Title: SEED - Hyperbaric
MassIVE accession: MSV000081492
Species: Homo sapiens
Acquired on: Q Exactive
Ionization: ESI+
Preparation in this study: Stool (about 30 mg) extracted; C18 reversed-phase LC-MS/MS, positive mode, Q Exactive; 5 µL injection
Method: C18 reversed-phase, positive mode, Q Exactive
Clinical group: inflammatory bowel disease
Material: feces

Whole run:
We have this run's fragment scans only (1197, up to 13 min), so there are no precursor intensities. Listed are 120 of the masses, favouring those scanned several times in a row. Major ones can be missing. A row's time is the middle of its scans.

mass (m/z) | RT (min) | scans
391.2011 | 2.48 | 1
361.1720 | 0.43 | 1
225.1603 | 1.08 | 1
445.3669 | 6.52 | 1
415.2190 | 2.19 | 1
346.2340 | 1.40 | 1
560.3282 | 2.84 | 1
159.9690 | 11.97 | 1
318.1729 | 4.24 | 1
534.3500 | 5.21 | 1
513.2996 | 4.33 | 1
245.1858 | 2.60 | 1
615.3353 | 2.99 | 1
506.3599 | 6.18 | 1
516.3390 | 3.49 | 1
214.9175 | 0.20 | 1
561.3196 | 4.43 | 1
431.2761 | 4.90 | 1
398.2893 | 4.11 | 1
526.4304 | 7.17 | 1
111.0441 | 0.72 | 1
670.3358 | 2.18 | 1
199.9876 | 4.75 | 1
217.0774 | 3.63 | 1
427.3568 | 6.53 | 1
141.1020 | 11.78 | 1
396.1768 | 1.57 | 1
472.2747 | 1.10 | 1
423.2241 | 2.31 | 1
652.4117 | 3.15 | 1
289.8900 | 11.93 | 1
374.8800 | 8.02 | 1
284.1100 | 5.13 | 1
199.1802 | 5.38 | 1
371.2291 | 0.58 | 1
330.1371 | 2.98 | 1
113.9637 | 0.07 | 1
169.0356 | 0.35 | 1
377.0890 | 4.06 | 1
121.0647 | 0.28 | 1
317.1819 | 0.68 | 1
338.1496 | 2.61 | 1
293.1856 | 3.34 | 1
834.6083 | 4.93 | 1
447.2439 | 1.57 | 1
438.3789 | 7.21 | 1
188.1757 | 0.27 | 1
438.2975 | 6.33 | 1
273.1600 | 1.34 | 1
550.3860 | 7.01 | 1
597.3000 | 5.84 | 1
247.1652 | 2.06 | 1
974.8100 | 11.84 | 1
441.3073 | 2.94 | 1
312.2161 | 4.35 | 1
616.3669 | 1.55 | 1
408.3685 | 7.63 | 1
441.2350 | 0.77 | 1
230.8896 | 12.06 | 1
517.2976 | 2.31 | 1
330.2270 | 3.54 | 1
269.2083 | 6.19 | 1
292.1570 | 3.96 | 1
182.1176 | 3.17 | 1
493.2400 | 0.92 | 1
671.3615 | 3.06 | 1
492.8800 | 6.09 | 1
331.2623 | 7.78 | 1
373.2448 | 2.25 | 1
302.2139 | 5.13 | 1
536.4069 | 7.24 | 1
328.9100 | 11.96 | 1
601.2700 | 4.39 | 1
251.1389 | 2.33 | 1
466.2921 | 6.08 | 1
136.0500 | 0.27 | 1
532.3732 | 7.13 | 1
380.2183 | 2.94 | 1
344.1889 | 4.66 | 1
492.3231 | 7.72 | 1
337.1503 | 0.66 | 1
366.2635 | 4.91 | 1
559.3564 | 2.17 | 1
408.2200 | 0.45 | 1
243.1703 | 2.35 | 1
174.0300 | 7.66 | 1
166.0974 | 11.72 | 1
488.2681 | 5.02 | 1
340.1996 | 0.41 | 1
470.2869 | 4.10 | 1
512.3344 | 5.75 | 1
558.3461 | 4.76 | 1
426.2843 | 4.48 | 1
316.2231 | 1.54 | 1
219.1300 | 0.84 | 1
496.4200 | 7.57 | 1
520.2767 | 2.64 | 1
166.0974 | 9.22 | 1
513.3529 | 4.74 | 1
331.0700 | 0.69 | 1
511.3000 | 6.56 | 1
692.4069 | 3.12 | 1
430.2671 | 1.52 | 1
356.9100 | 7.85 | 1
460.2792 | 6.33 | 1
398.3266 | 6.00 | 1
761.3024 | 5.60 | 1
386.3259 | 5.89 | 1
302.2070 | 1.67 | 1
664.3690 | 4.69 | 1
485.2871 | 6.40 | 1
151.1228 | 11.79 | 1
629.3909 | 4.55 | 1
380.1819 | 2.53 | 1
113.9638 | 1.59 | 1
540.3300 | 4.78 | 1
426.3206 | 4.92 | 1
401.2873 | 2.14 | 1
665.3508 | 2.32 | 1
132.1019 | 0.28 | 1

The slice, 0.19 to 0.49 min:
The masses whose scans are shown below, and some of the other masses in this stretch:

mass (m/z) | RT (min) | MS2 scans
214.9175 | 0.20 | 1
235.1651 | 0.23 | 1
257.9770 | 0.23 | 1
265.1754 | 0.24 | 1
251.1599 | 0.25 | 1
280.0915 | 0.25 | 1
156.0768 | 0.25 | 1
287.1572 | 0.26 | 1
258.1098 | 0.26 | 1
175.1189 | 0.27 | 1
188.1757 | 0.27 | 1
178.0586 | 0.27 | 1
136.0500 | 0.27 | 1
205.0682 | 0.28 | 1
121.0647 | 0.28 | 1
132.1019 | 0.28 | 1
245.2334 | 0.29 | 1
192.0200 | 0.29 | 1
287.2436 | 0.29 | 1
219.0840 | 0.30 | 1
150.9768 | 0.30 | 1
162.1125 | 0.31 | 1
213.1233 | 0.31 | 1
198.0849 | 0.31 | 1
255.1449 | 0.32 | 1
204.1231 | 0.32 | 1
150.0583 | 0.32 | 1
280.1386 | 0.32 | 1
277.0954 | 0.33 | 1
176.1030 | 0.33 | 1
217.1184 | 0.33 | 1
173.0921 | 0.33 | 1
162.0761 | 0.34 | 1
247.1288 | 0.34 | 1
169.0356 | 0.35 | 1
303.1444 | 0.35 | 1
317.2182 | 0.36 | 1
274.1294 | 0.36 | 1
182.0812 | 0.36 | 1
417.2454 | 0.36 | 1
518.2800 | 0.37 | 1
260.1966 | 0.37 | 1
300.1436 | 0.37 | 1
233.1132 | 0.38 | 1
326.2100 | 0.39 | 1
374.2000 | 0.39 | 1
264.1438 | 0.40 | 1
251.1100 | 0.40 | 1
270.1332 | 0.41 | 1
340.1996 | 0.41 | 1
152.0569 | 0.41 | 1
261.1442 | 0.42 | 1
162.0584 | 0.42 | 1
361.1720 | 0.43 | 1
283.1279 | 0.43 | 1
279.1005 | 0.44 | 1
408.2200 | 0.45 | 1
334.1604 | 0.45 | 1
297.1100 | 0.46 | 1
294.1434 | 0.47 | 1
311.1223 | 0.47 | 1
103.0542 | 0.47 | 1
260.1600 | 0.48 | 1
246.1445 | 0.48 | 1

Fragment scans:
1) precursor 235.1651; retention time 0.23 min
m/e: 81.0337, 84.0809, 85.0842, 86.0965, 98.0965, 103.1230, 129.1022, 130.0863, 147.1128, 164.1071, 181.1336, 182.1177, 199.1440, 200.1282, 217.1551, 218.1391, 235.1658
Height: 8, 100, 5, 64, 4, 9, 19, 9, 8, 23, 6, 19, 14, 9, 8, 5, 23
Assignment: Ion C10H23N2O4+, likely [M+H]+ of C10H22N2O4; structure open.
Possible structures for C10H22N2O4 [M+H]+ (probability): 1-(5-aminopentylamino)-3,4,5-trihydroxypentan-2-one, NCCCCCNCC(=O)C(O)C(O)CO, p=39%; NCCCCCNCC1OC(O)C(O)C1O (in silico), p=3%; other, p=58%
Assigned peaks: 81.0337 C5H5O+; 84.0809 C5H10N+; 86.0965 C5H12N+; 98.0965 C6H12N+; 103.1230 C5H15N2+; 129.1022 C6H13N2O+; 130.0863 C6H12NO2+; 147.1128 C6H15N2O2+; 164.1071 C10H14NO+; 181.1336 C10H17N2O+; 182.1177 C10H16NO2+; 199.1440 C10H19N2O2+; 200.1282 C10H18NO3+; 217.1551 C10H21N2O3+; 218.1391 C10H20NO4+; 235.1658 C10H23N2O4+ (precursor)

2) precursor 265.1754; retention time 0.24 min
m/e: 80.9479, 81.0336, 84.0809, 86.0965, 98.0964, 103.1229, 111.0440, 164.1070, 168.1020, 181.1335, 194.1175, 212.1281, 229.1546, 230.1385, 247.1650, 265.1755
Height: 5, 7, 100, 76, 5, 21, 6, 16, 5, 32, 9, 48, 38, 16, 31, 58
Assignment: Ion C11H25N2O5+, likely [M+H]+ of C11H24N2O5; structure open. Likely class: Organooxygen compounds.
Possible structures for C11H24N2O5 [M+H]+ (probability): NCCCCCNCC(=O)C(O)C(O)C(O)CO (in silico), p=13%; NCCCCCNC(C=O)C(O)C(O)C(O)CO (in silico), p=3%; other, p=84%
Assigned peaks: 81.0336 C5H5O+; 84.0809 C5H10N+; 86.0965 C5H12N+; 98.0964 C6H12N+; 103.1229 C5H15N2+; 111.0440 C6H7O2+; 164.1070 C10H14NO+; 168.1020 C9H14NO2+; 181.1335 C10H17N2O+; 194.1175 C11H16NO2+; 212.1281 C11H18NO3+; 229.1546 C11H21N2O3+; 230.1385 C11H20NO4+; 247.1650 C11H23N2O4+; 265.1755 C11H25N2O5+ (precursor)

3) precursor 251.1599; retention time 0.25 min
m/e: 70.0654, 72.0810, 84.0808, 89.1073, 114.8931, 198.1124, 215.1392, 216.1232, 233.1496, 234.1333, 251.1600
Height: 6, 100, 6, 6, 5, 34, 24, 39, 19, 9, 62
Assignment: Ion C10H23N2O5+, likely [M+H]+ of C10H22N2O5; structure open.
Possible structures for C10H22N2O5 [M+H]+ (probability): NCCCCNCC(=O)C(O)C(O)C(O)CO (in silico), p=5%; NCCCCNC1C(O)OC(CO)C(O)C1O (in silico), p=4%; NCCCCNCC1(O)OC(CO)C(O)C1O (in silico), p=4%; NCCCCNC(C=O)C(O)C(O)C(O)CO (in silico), p=3%; other, p=84%
Assigned peaks: 70.0654 C4H8N+; 72.0810 C4H10N+; 84.0808 C5H10N+; 89.1073 C4H13N2+; 198.1124 C10H16NO3+; 215.1392 C10H19N2O3+; 216.1232 C10H18NO4+; 233.1496 C10H21N2O4+; 234.1333 C10H20NO5+; 251.1600 C10H23N2O5+ (precursor)

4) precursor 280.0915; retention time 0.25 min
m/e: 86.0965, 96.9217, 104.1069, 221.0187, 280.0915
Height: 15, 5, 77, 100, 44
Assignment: [M+Na]+ of C8H20NO6P: Glycero-3-phosphocholine, C[N+](C)(C)CCOP(=O)([O-])OCC(O)CO.
Possible structures for C8H20NO6P [M+Na]+ (probability): Glycero-3-phosphocholine, C[N+](C)(C)CCOP(=O)([O-])OCC(O)CO, p=98%; other, p=2%
Assigned peaks: 86.0965 C5H12N+; 104.1069 C5H14NO+ choline; 221.0187 C5H11NaO6P+ (*CCOP(=O)([O-])OCC(O)CO); 280.0915 C8H20NNaO6P+ (precursor)

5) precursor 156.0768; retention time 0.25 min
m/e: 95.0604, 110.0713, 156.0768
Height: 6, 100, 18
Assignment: [M+H]+ of C6H9N3O2: histidine, NC(Cc1c[nH]cn1)C(=O)O. Likely class: Carboxylic acids and derivatives.
Possible structures for C6H9N3O2 [M+H]+ (probability): histidine, NC(Cc1c[nH]cn1)C(=O)O, p=91%; other, p=9%
Assigned peaks: 95.0604 C5H7N2+; 110.0713 C5H8N3+ histidine immonium; 156.0768 C6H10N3O2+ (precursor)

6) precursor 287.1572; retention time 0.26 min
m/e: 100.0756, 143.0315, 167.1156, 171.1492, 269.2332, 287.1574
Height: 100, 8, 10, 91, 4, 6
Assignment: Elutes with scan 2, and the two masses fit one molecule, C11H24N2O5, as [M+H]+ there and [M+Na]+ here. So this ion is probably C11H24N2NaO5+.
Assigned peaks: 100.0756 C5H10NO+; 143.0315 C4H8NaO4+; 167.1156 C7H16N2NaO+; 171.1492 C9H19N2O+; 287.1574 C11H24N2NaO5+ (precursor)

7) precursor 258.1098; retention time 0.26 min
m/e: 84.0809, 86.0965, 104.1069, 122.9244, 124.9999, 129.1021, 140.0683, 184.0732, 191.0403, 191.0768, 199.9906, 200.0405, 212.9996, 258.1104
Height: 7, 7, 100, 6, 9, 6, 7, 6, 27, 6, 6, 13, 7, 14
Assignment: Appears at about the same time as scan 4, and together they fit one molecule, C8H20NO6P, as [M+Na]+ there and [M+H]+ here. That would make the ion C8H21NO6P+.
Assigned peaks: 84.0809 C5H10N+; 86.0965 C5H12N+; 104.1069 C5H14NO+; 124.9999 C2H6O4P+; 184.0732 C5H15NO4P+; 258.1104 C8H21NO6P+ (precursor)

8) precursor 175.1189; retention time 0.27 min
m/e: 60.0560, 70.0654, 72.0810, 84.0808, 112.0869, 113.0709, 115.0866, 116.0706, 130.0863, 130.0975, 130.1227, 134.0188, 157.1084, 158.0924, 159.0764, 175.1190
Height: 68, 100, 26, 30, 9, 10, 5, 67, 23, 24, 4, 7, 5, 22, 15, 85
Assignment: Arginine, C6H14N4O2, [M+H]+, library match (level 2). SMILES N=C(N)NCCCC(N)C(=O)O.
Assigned peaks: 70.0654 C4H8N+; 72.0810 C4H10N+; 112.0869 C5H10N3+; 113.0709 C5H9N2O+; 115.0866 C5H11N2O+; 116.0706 C5H10NO2+ (*CCCC(N)C(=O)O); 130.0975 C5H12N3O+; 157.1084 C6H13N4O+; 158.0924 C6H12N3O2+; 175.1190 C6H15N4O2+ (precursor)

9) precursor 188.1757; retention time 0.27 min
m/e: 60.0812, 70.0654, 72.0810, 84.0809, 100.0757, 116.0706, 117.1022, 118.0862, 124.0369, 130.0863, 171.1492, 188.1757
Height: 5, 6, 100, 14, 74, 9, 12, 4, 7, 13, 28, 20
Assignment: C9H21N3O, [M+H]+: N1-Acetylspermidine or an isomer (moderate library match). C(N)CCCNCCCNC(C)=O. Belongs to Carboximidic acids and derivatives.
Assigned peaks: 60.0812 C3H10N+; 70.0654 C4H8N+; 72.0810 C4H10N+; 84.0809 C5H10N+; 100.0757 C5H10NO+; 117.1022 C5H13N2O+; 171.1492 C9H19N2O+; 188.1757 C9H22N3O+ (precursor)

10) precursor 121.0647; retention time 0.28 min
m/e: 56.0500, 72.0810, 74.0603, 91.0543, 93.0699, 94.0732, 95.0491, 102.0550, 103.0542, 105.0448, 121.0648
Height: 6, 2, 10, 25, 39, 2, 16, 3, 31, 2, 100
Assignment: Composition C8H9O+; not identified further.
Assigned peaks: 91.0543 C7H7+; 93.0699 C7H9+; 95.0491 C6H7O+; 103.0542 C8H7+; 121.0648 C8H9O+ (precursor)

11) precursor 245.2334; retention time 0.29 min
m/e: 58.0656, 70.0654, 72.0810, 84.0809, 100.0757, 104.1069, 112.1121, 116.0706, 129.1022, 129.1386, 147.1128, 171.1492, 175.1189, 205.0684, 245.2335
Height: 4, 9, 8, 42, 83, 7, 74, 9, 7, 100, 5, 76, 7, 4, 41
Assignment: Level 2: N1-acetylspermine | C12H28N4O | [M+H]+ | C(CN=C(C)O)CNCCCCNCCCN. Compound class: Organic acids and derivatives / Carboxylic acids and derivatives.
Assigned peaks: 58.0656 C3H8N+; 70.0654 C4H8N+; 72.0810 C4H10N+; 84.0809 C5H10N+; 100.0757 C5H10NO+ (*CCCN=C(C)O); 112.1121 C7H14N+; 129.1386 C7H17N2+ (*CCCCNCCCN); 171.1492 C9H19N2O+ (*CCCCNCCCN=C(C)O); 245.2335 C12H29N4O+ (precursor)

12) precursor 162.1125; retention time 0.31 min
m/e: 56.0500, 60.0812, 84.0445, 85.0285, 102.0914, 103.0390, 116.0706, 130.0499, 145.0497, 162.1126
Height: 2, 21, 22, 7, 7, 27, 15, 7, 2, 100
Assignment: Composition C7H16NO3+; not identified further. Likely class: Organonitrogen compounds.
Assigned peaks: 56.0500 C3H6N+; 60.0812 C3H10N+; 84.0445 C4H6NO+; 85.0285 C4H5O2+; 102.0914 C5H12NO+; 103.0390 C4H7O3+; 116.0706 C5H10NO2+; 162.1126 C7H16NO3+ (precursor)

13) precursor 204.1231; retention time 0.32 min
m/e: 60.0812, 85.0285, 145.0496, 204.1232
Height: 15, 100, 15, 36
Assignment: Composition C9H18NO4+; not identified further.
Assigned peaks: 60.0812 C3H10N+; 85.0285 C4H5O2+; 145.0496 C6H9O4+; 204.1232 C9H18NO4+ (precursor)

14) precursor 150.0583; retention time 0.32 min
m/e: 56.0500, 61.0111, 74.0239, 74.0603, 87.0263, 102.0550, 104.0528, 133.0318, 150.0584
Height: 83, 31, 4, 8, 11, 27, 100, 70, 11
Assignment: [M+H]+ of Methionine (C5H11NO2S); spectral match. CSCCC(N)C(=O)O.
Assigned peaks: 56.0500 C3H6N+; 61.0111 C2H5S+; 74.0239 C2H4NO2+; 74.0603 C3H8NO+; 87.0263 C4H7S+; 102.0550 C4H8NO2+; 104.0528 C4H10NS+; 133.0318 C5H9O2S+; 150.0584 C5H12NO2S+ (precursor)

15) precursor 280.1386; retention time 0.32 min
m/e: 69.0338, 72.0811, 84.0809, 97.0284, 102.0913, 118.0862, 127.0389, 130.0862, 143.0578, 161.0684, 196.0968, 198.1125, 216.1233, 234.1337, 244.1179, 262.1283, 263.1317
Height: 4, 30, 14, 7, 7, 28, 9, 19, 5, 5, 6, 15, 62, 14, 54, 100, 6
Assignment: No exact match. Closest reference: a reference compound, CC(C)(C)C(N)C(=O)OCC(=O)C(O)C(O)C(O)CO ([M+H]+ 294.1547), shifted by -14.0157 (-CH2). Likely C11H21NO7, observed as [M+H]+. Likely change: one CH2 fewer (demethylated form or lower homolog). Treat the relationship as a lead only.
Assigned peaks: 72.0811 C4H10N+; 84.0809 C5H10N+; 97.0284 C5H5O2+; 102.0913 C5H12NO+; 118.0862 C5H12NO2+; 130.0862 C6H12NO2+; 196.0968 C10H14NO3+; 198.1125 C10H16NO3+; 216.1233 C10H18NO4+; 234.1337 C10H20NO5+; 244.1179 C11H18NO5+; 262.1283 C11H20NO6+

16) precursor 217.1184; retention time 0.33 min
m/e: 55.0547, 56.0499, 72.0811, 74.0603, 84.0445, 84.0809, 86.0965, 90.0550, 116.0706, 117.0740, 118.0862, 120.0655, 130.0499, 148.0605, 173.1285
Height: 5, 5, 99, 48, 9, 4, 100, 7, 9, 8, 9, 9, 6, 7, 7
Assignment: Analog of Thr-Ile (CCC(C)C(NC(=O)C(N)C(C)O)C(=O)O); mass difference -16.0313, -CH4. So [M+H]+ of C9H16N2O4. Treat the relationship as a lead only.
Assigned peaks: 55.0547 C4H7+; 56.0499 C3H6N+; 72.0811 C4H10N+; 74.0603 C3H8NO+; 84.0445 C4H6NO+; 84.0809 C5H10N+; 86.0965 C5H12N+; 90.0550 C3H8NO2+; 116.0706 C5H10NO2+; 120.0655 C4H10NO3+

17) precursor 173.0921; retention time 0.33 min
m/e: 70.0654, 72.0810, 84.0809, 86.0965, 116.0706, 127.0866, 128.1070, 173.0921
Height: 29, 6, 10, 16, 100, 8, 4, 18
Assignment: Composition C7H13N2O3+; not identified further. Likely class: Carboxylic acids and derivatives.
Assigned peaks: 70.0654 C4H8N+; 72.0810 C4H10N+; 84.0809 C5H10N+; 86.0965 C5H12N+; 116.0706 C5H10NO2+; 127.0866 C6H11N2O+; 173.0921 C7H13N2O3+ (precursor)

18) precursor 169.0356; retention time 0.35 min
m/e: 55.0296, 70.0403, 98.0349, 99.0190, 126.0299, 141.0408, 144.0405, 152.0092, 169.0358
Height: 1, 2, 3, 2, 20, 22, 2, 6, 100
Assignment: Putatively Uric acid (C5H4N4O3, [M+H]+): O=c1[nH]c(=O)c2[nH]c(=O)[nH]c2[nH]1. Class: Organoheterocyclic compounds > Imidazopyrimidines.
Assigned peaks: 98.0349 C3H4N3O+; 99.0190 C3H3N2O2+; 126.0299 C4H4N3O2+; 141.0408 C4H5N4O2+; 169.0358 C5H5N4O3+ (precursor)

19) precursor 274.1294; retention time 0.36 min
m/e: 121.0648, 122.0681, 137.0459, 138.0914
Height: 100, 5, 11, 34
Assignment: Candidate ion formulas, none certain: C13H16N5O2+ 0.59; C13H24NOS2+ 0.37. Top candidate: [M+H]+ of C13H15N5O2. Assuming C13H16N5O2+: assigned ions: 138.0914 C8H12NO+, 137.0459 C5H5N4O+, 121.0648 C8H9O+. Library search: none.

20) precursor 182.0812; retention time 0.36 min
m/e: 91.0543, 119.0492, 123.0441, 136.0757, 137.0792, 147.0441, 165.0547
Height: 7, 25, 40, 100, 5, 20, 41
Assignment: Putatively Tyrosine (C9H11NO3, [M+H]+): NC(Cc1ccc(O)cc1)C(=O)O.
Assigned peaks: 91.0543 C7H7+; 119.0492 C8H7O+; 123.0441 C7H7O2+; 136.0757 C8H10NO+; 147.0441 C9H7O2+; 165.0547 C9H9O3+

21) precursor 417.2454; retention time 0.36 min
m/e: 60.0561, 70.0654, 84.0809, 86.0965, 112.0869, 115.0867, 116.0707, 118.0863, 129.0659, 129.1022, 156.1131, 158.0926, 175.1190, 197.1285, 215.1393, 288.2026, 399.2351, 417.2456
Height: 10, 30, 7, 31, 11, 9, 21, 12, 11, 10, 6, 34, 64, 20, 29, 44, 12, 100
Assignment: Tentatively isoleucylglutamylarginine, CCC(C)C(N)C(=O)NC(CCC(=O)O)C(=O)NC(CCCN=C(N)N)C(=O)O or a related isomer (C17H32N6O6, [M+H]+). Likely class: Polypeptides.
Assigned peaks: 70.0654 C4H8N+; 84.0809 C5H10N+; 86.0965 C5H12N+; 112.0869 C5H10N3+; 115.0867 C5H11N2O+; 116.0707 C5H10NO2+; 118.0863 C5H12NO2+; 129.0659 C5H9N2O2+; 129.1022 C6H13N2O+; 156.1131 C7H14N3O+; 158.0926 C6H12N3O2+; 175.1190 C6H15N4O2+; 197.1285 C10H17N2O2+; 215.1393 C10H19N2O3+; 288.2026 C12H26N5O3+; 399.2351 C17H31N6O5+; 417.2456 C17H33N6O6+ (precursor)

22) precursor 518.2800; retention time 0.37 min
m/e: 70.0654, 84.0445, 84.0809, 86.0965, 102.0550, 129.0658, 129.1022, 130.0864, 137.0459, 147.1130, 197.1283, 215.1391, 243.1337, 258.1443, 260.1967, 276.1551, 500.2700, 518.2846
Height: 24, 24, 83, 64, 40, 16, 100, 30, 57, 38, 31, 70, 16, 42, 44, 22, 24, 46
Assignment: Ion C22H40N5O9+, likely [M+H]+ of C22H39N5O9; structure open. Likely class: Polypeptides.
Assigned peaks: 70.0654 C4H8N+; 84.0445 C4H6NO+; 84.0809 C5H10N+; 86.0965 C5H12N+; 102.0550 C4H8NO2+; 129.0658 C5H9N2O2+; 129.1022 C6H13N2O+; 130.0864 C6H12NO2+; 137.0459 C5H5N4O+; 147.1130 C6H15N2O2+; 197.1283 C10H17N2O2+; 215.1391 C10H19N2O3+; 243.1337 C11H19N2O4+; 258.1443 C11H20N3O4+; 260.1967 C12H26N3O3+; 276.1551 C11H22N3O5+; 500.2700 C22H38N5O8+; 518.2846 C22H40N5O9+ (precursor)

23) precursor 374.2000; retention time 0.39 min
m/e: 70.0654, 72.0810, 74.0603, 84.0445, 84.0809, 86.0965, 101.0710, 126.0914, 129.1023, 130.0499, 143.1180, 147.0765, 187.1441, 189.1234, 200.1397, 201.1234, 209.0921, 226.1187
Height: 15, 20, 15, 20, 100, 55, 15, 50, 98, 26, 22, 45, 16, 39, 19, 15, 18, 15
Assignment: Low-mass fragments fit 147.0765 C5H11N2O3+, 143.1180 C7H15N2O+, 130.0499 C5H8NO3+, 129.1023 C6H13N2O+, 126.0914 C7H12NO+, 101.0710 C4H9N2O+, 86.0965 C5H12N+, 84.0809 C5H10N+, 84.0445 C4H6NO+, 74.0603 C3H8NO+, 72.0810 C4H10N+, 70.0654 C4H8N+. Commonly read as 86.0965 (leucine or isoleucine immonium), 84.0809 (lysine or pipecolate immonium), 84.0445 (glutamate or glutamine fragment), though other structures fit. No formula scored well. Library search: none.

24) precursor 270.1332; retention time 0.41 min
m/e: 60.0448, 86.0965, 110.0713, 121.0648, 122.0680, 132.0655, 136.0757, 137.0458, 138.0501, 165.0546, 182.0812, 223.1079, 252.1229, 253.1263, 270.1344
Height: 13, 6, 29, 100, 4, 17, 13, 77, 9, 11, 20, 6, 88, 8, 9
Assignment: Ion C13H20NO5+, likely [M+H]+ of C13H19NO5; structure open.
Assigned peaks: 60.0448 C2H6NO+; 86.0965 C5H12N+; 121.0648 C8H9O+; 132.0655 C5H10NO3+; 136.0757 C8H10NO+; 165.0546 C9H9O3+; 182.0812 C9H12NO3+; 252.1229 C13H18NO4+; 270.1344 C13H20NO5+ (precursor)

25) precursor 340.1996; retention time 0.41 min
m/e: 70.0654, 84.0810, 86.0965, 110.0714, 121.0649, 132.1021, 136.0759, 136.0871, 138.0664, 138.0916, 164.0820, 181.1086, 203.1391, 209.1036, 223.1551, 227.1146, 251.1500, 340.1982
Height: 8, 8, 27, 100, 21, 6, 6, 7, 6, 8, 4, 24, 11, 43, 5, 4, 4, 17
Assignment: Ion C15H26N5O4+, likely [M+H]+ of C15H25N5O4; structure open. Likely class: Polypeptides.
Possible structures for C15H25N5O4 [M+H]+ (probability): CCC(C)C(NC(=O)C(Cc1cnc[nH]1)NC(=O)C(C)N)C(=O)O, p=9%; CC(C)CC(NC(=O)C(Cc1cnc[nH]1)NC(=O)C(C)N)C(=O)O, p=4%; other, p=87%
Assigned peaks: 70.0654 C4H8N+; 84.0810 C5H10N+; 86.0965 C5H12N+; 110.0714 C5H8N3+; 121.0649 C8H9O+; 132.1021 C6H14NO2+; 136.0759 C8H10NO+; 136.0871 C7H10N3+; 138.0664 C6H8N3O+; 138.0916 C8H12NO+; 164.0820 C8H10N3O+; 181.1086 C8H13N4O+; 203.1391 C9H19N2O3+; 209.1036 C9H13N4O2+; 223.1551 C11H19N4O+; 227.1146 C9H15N4O3+; 251.1500 C12H19N4O2+; 340.1982 C15H26N5O4+ (precursor)

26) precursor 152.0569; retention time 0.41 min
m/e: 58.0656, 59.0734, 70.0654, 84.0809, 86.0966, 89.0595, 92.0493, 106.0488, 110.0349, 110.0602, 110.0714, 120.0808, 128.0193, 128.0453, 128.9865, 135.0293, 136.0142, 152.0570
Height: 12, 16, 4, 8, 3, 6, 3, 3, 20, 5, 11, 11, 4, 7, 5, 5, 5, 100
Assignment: Neutral losses: NH3 to 135.0293. Low-mass fragments fit 110.0602 C6H8NO+, 110.0349 C4H4N3O+, 92.0493 C6H6N+, 89.0595 C4H9O2+, 70.0654 C4H8N+, 58.0656 C3H8N+. Commonly read as 89.0595 (polyethylene glycol unit), 70.0654 (proline immonium), though other structures fit. No formula scored well. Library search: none.

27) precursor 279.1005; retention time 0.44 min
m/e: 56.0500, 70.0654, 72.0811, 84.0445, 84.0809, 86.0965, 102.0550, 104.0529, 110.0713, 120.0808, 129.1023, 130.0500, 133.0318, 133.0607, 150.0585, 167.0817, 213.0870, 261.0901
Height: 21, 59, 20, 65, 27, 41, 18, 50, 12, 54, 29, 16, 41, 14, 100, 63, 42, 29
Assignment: Tentatively Glu-Met, CSCCC(NC(=O)C(N)CCC(=O)O)C(=O)O or a related isomer (C10H18N2O5S, [M+H]+).
Assigned peaks: 56.0500 C3H6N+; 70.0654 C4H8N+; 72.0811 C4H10N+; 84.0445 C4H6NO+; 84.0809 C5H10N+; 86.0965 C5H12N+; 102.0550 C4H8NO2+; 104.0529 C4H10NS+; 120.0808 C8H10N+; 129.1023 C6H13N2O+; 130.0500 C5H8NO3+; 133.0318 C5H9O2S+; 133.0607 C4H9N2O3+; 150.0585 C5H12NO2S+; 167.0817 C8H11N2O2+; 213.0870 C9H13N2O4+; 261.0901 C10H17N2O4S+

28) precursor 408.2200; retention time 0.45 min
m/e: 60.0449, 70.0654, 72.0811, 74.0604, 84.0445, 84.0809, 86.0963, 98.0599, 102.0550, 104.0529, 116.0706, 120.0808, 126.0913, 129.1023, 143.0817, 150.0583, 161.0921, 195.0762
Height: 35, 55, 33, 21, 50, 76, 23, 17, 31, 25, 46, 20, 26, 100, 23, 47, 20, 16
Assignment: Low-mass fragments fit 161.0921 C6H13N2O3+, 143.0817 C6H11N2O2+, 129.1023 C6H13N2O+, 126.0913 C7H12NO+, 120.0808 C8H10N+, 116.0706 C5H10NO2+, 102.0550 C4H8NO2+, 98.0599 C5H8NO+, 86.0963 C5H12N+, 84.0809 C5H10N+, 84.0445 C4H6NO+, 74.0604 C3H8NO+, 72.0811 C4H10N+, 70.0654 C4H8N+, 60.0449 C2H6NO+. Commonly read as 120.0808 (phenylalanine immonium), 86.0963 (leucine or isoleucine immonium), 84.0809 (lysine or pipecolate immonium), though other structures fit. No formula scored well. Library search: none.

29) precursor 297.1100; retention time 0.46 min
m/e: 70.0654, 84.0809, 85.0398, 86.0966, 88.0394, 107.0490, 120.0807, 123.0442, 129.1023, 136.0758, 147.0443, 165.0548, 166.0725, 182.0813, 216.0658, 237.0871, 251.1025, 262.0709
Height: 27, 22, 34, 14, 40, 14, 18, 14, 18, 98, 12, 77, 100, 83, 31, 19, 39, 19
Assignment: Low-mass fragments fit 136.0758 C8H10NO+, 129.1023 C6H13N2O+, 123.0442 C7H7O2+, 120.0807 C8H10N+, 107.0490 C7H7O+, 88.0394 C3H6NO2+, 86.0966 C5H12N+, 85.0398 C3H5N2O+, 84.0809 C5H10N+, 70.0654 C4H8N+. Commonly read as 136.0758 (tyrosine immonium), 120.0807 (phenylalanine immonium), 84.0809 (lysine or pipecolate immonium), though other structures fit. No formula scored well. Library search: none.

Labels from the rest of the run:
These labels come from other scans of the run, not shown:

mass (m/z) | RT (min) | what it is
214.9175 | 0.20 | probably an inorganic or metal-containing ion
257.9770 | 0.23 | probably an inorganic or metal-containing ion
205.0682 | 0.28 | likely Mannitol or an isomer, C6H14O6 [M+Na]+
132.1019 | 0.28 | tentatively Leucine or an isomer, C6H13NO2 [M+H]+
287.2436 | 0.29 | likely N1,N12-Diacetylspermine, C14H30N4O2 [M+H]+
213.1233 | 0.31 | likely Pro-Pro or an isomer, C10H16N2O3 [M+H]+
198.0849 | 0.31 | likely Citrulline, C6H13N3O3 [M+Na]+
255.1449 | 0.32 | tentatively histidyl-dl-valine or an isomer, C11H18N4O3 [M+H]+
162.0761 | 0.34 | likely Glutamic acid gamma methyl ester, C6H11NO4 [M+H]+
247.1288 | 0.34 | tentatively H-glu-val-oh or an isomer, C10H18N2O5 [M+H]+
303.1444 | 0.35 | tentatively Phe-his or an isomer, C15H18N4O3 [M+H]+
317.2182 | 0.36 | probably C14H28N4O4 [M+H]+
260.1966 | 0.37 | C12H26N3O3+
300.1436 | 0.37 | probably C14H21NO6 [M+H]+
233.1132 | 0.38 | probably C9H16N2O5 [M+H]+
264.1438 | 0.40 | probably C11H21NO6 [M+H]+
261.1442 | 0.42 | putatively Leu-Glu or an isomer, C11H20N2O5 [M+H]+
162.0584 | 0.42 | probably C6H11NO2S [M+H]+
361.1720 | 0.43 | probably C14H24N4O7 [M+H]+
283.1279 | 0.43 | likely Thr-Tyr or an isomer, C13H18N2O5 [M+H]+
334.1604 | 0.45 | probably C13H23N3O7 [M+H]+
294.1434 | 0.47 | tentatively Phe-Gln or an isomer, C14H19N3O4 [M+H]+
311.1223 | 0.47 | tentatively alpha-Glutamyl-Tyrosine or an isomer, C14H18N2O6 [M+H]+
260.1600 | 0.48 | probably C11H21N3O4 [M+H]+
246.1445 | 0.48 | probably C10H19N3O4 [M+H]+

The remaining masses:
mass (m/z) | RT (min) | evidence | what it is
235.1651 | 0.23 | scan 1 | probably C10H22N2O4 [M+H]+
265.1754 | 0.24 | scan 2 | probably C11H24N2O5 [M+H]+
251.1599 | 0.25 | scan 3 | probably C10H22N2O5 [M+H]+
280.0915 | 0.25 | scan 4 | Glycero-3-phosphocholine, C8H20NO6P [M+Na]+
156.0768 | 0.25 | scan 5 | histidine, C6H9N3O2 [M+H]+
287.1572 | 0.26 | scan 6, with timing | probably [M+Na]+ of the molecule that gives 265.1754 (C11H24N2O5)
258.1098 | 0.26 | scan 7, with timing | probably [M+H]+ of the molecule that gives 280.0915 (Glycero-3-phosphocholine)
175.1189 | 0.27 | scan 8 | putatively Arginine, C6H14N4O2 [M+H]+
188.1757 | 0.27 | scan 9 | tentatively N1-Acetylspermidine or an isomer, C9H21N3O [M+H]+
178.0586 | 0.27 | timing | probably [M+Na]+ of the molecule that gives 156.0768 (histidine)
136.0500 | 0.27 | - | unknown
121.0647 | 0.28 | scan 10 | C8H9O+
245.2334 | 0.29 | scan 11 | putatively N1-acetylspermine, C12H28N4O [M+H]+
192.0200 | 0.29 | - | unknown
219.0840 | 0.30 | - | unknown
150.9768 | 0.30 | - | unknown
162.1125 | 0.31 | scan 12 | C7H16NO3+
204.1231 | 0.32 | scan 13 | C9H18NO4+
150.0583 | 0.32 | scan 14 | putatively Methionine, C5H11NO2S [M+H]+
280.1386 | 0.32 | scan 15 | probably C11H21NO7 [M+H]+
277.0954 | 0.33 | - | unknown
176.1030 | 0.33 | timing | probably [M+H]+ of the molecule that gives 198.0849 (likely Citrulline)
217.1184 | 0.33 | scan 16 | probably C9H16N2O4 [M+H]+
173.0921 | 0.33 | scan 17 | C7H13N2O3+
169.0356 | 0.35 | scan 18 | putatively Uric acid, C5H4N4O3 [M+H]+
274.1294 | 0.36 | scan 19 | unknown
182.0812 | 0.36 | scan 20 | putatively Tyrosine, C9H11NO3 [M+H]+
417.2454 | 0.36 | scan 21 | tentatively isoleucylglutamylarginine or an isomer, C17H32N6O6 [M+H]+
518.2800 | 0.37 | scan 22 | probably C22H39N5O9 [M+H]+
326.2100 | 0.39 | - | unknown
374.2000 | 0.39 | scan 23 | unknown
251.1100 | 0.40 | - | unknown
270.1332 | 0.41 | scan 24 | probably C13H19NO5 [M+H]+
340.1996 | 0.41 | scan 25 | probably C15H25N5O4 [M+H]+
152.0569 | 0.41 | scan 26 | unknown
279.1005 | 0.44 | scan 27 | tentatively Glu-Met or an isomer, C10H18N2O5S [M+H]+
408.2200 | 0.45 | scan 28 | unknown
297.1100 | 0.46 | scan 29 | unknown
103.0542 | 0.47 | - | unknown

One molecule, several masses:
- At 0.24 min, 2 masses probably come from one molecule, C11H24N2O5: 265.1754 [M+H]+ and 287.1572 [M+Na]+.
- At 0.25 min, 2 masses probably come from one molecule, Glycero-3-phosphocholine (C8H20NO6P): 280.0915 [M+Na]+ and 258.1098 [M+H]+.
- At 0.25 min, 2 masses probably come from one molecule, histidine (C6H9N3O2): 156.0768 [M+H]+ and 178.0586 [M+Na]+.
- At 0.31 min, 2 masses probably come from one molecule, likely Citrulline (C6H13N3O3): 198.0849 [M+Na]+ and 176.1030 [M+H]+.